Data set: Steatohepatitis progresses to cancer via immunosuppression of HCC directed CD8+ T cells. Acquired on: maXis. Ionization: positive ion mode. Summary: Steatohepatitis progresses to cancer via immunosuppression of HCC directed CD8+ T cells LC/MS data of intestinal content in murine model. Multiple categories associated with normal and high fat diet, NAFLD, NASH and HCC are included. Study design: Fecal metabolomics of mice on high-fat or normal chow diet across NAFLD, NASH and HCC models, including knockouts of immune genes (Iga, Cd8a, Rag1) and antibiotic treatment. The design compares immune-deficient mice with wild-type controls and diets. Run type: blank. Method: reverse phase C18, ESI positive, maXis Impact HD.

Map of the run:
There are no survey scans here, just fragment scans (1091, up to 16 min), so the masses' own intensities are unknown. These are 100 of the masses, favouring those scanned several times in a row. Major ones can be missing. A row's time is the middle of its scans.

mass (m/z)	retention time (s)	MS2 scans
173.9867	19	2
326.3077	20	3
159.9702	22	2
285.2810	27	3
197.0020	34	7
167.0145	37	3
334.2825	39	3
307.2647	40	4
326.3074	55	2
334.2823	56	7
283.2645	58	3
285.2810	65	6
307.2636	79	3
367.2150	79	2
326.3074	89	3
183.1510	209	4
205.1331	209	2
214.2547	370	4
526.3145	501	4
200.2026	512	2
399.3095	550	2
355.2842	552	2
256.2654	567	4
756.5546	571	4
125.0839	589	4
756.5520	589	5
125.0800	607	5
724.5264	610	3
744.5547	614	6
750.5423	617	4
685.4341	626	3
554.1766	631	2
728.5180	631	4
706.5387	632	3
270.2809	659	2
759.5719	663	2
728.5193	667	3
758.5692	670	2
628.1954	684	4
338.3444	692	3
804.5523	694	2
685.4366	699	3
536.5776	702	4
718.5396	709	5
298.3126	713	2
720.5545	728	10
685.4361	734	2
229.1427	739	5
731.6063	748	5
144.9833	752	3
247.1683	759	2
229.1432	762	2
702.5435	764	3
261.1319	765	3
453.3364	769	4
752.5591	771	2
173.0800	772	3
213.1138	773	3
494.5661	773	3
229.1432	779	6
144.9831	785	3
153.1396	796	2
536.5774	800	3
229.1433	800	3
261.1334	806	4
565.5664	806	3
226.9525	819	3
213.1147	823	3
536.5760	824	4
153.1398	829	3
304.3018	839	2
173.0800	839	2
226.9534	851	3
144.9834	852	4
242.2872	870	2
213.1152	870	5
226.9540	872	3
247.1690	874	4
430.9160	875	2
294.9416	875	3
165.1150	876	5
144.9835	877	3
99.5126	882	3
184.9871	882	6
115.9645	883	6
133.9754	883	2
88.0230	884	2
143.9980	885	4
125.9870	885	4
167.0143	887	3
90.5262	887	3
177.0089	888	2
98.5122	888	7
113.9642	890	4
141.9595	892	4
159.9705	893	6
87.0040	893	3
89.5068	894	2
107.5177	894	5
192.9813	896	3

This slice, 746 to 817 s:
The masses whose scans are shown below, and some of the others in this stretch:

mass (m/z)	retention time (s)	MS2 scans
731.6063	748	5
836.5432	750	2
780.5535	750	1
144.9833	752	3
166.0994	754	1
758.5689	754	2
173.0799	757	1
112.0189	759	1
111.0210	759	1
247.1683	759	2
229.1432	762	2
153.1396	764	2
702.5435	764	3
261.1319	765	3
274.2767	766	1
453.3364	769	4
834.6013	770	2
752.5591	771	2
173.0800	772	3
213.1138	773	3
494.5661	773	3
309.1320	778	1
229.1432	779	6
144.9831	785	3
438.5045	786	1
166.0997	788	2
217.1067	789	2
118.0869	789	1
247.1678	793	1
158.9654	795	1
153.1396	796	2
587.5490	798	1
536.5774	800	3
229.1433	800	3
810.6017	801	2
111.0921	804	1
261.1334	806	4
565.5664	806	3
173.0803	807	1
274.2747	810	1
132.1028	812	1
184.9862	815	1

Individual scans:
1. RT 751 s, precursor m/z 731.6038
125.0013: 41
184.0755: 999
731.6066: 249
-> Lipid: SM 36:1;O2 (C41H83N2O6P, [M+H]+). Sum composition; the individual chains are not resolved.
Peaks: 125.0013: C2H6O4P+; 184.0755: C12H10NO+; 731.6066: C41H84N2O6P+ precursor

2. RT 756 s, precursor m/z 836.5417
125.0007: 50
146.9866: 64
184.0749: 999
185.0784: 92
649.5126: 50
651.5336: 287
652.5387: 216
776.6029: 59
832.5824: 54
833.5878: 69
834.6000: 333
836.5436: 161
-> Likely formula C46H78NO10P ([M+H]+, ion C46H79NO10P+). Class: Glycerophospholipids.
Peaks: 125.0007: C2H6O4P+; 836.5436: C46H79NO10P+ precursor

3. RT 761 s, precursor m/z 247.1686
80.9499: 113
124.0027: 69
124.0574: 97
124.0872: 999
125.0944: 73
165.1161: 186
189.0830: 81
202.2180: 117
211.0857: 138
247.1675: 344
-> Ion formula probably C12H19N6+. This scan alone may not settle the call.
Peaks: 124.0872: C6H10N3+; 247.1675: C12H19N6+ precursor

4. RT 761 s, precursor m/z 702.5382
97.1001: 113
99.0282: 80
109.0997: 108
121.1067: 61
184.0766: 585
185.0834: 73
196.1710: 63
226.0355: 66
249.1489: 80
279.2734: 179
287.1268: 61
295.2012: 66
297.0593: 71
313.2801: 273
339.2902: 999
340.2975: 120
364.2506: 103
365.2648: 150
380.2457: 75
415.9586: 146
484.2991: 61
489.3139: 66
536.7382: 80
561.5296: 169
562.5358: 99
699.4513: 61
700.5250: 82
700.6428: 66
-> Likely formula C39H76NO7P ([M+H]+, ion C39H77NO7P+). Class: Glycerophospholipids.
Peaks: 97.1001: C7H13+; 109.0997: C8H13+; 184.0766: C12H10NO+; 196.1710: C12H22NO+; 249.1489: C15H21O3+; 295.2012: C14H32O4P+; 339.2902: C21H39O3+; 340.2975: C24H38N+; 364.2506: C21H34NO4+; 365.2648: C22H37O4+; 561.5296: C37H69O3+; 562.5358: C33H73NO3P+

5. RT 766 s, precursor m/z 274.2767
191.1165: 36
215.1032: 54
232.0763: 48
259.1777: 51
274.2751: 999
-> Ion formula probably C16H36NO2+. This scan alone may not settle the call.

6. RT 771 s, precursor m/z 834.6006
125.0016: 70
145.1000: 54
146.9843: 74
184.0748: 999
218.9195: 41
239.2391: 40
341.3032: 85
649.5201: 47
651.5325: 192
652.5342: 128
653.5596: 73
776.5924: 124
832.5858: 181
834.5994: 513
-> Likely the lipid PC 40:6 (C48H84NO8P, [M+H]+).
Peaks: 145.1000: C11H13+; 146.9843: C4H4O4P+; 239.2391: C16H31O+; 341.3032: C21H41O3+; 776.5924: C46H83NO6P+ loss of C2H2O2; 834.5994: C48H85NO8P+ precursor

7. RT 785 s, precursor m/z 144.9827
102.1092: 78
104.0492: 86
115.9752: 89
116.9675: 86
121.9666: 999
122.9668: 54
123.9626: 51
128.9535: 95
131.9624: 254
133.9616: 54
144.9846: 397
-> Ion formula probably C2H7ClO3P+. This scan alone may not settle the call. Some main peaks are unassigned, so the spectrum may be mixed.

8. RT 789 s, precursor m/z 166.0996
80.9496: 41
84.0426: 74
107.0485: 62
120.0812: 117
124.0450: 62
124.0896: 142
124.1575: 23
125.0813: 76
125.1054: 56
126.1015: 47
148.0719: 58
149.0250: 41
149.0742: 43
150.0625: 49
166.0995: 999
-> Losses from the precursor: NH3 to 149.0742, C2H2O to 124.0896. Small ions: 120.0812 C8H10N+. No confident formula. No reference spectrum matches.

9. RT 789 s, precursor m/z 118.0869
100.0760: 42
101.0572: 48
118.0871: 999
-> Ion formula probably C5H12NO2+. This scan alone may not settle the call.

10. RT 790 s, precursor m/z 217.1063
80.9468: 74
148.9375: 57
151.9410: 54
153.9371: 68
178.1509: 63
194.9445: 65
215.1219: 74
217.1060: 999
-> Reads as inorganic or metal-containing ion. This scan alone may not settle the call.

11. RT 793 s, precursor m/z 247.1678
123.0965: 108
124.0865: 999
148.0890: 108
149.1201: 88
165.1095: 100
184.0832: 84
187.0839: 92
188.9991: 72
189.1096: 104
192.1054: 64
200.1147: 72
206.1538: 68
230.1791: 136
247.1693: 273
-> Ion formula probably C16H23O2+.

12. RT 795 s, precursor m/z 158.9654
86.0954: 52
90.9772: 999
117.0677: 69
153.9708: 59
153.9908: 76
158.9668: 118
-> Reads as salt cluster ion. This scan alone may not settle the call.

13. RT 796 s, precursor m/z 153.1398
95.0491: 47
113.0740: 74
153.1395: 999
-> Ion formula probably C9H17N2+. This scan alone may not settle the call.

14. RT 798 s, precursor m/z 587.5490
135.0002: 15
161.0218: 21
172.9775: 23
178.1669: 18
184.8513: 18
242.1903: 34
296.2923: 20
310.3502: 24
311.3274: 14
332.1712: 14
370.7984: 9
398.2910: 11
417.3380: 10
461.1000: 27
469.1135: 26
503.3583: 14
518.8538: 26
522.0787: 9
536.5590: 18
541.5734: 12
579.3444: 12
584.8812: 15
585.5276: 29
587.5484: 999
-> Ion formula probably C36H72N2NaO2+. This ion alone may not settle the call.

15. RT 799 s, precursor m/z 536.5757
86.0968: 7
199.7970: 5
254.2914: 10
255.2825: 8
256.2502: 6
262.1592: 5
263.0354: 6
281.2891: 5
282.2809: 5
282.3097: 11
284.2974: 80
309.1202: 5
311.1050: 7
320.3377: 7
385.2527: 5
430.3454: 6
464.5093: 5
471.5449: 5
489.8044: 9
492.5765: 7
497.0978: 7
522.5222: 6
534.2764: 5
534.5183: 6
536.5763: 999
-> Ion formula probably C36H74NO+. This scan alone may not settle the call.
Peaks: 86.0968: C5H12N+; 282.2809: C18H36NO+; 284.2974: C18H38NO+; 536.5763: C36H74NO+ precursor

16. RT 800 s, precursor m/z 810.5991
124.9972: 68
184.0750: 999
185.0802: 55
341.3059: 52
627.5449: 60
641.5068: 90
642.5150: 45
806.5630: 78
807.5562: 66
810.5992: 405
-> [M+H]+ of PC 38:4, C46H84NO8P (rule-based lipid annotation). Sum composition; the individual chains are not resolved.
Peaks: 341.3059: C21H41O3+; 810.5992: C46H85NO8P+ precursor

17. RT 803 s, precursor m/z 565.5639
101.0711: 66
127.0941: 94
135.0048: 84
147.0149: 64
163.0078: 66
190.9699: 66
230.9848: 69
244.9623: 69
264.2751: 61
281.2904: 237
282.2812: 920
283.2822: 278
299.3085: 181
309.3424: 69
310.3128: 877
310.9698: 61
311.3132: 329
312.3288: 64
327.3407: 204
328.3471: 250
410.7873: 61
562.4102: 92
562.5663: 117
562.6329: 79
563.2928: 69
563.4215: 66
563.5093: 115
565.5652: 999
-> Tentatively N-[2-(hexadecanoylamino)ethyl]octadecanamide, CCCCCCCCCCCCCCCCCC(=O)NCCNC(=O)CCCCCCCCCCCCCCC or a related isomer (C36H72N2O2, [M+H]+). This scan alone may not settle the call.
Peaks: 101.0711: C4H9N2O+; 282.2812: C18H36NO+; 299.3085: C18H39N2O+; 310.3128: C20H40NO+; 312.3288: C20H42NO+; 565.5652: C36H73N2O2+ precursor

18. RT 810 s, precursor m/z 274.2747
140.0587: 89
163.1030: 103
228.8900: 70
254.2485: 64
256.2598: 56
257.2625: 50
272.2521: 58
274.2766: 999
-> Ion formula probably C16H36NO2+.

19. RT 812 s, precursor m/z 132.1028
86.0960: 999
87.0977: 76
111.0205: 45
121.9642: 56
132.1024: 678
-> Tentatively Leucine, CC(C)CC(N)C(=O)O or a related isomer (C6H13NO2, [M+H]+). Class: Carboxylic acids and derivatives.
Peaks: 86.0960: C5H12N+ loss of CH2O2; 132.1024: C6H14NO2+ precursor

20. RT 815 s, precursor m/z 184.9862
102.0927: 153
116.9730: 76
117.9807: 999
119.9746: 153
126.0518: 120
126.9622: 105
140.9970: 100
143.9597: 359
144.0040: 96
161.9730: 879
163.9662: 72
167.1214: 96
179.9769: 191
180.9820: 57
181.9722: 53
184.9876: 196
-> Reads as inorganic or metal-containing ion.

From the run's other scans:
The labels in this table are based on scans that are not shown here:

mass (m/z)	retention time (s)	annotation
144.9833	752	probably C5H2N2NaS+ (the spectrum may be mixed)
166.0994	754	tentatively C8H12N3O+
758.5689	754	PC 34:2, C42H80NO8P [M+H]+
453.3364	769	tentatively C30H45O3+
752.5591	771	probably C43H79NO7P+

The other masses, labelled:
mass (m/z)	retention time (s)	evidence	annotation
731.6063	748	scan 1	SM 36:1;O2, C41H83N2O6P [M+H]+
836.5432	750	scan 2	probably C46H78NO10P [M+H]+
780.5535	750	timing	probably [M+Na]+ of the molecule that gives 758.5689 (PC 34:2)
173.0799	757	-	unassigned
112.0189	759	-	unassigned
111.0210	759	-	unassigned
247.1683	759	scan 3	tentatively C12H19N6+
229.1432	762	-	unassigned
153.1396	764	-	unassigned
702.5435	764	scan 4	probably C39H76NO7P [M+H]+
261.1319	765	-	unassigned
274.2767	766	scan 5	tentatively C16H36NO2+
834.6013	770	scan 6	likely PC 40:6, C48H84NO8P [M+H]+
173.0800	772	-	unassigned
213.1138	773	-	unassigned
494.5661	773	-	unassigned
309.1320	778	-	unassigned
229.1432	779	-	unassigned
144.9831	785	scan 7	tentatively C2H7ClO3P+ (the spectrum may be mixed)
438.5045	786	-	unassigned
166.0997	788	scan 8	unassigned
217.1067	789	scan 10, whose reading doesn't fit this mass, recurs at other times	unassigned (perhaps background, or a peak's tail)
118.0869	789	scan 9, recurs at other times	tentatively C5H12NO2+ (perhaps background, or a peak's tail)
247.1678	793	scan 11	tentatively C16H23O2+
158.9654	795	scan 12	probably a salt cluster ion
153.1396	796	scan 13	tentatively C9H17N2+
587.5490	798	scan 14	tentatively C36H72N2NaO2+
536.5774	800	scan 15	tentatively C36H74NO+
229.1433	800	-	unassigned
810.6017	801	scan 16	PC 38:4, C46H84NO8P [M+H]+
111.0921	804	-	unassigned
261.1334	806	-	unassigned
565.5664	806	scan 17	tentatively N-[2-(hexadecanoylamino)ethyl]octadecanamide or an isomer, C36H72N2O2 [M+H]+, usually a lab contaminant
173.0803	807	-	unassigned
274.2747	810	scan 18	tentatively C16H36NO2+
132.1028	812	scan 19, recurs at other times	tentatively Leucine or an isomer, C6H13NO2 [M+H]+ (perhaps background, or a peak's tail)
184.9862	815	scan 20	probably an inorganic or metal-containing ion

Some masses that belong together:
- At 754 s, 2 masses probably come from one molecule, PC 34:2 (C42H80NO8P): 758.5689 [M+H]+ and 780.5535 [M+Na]+.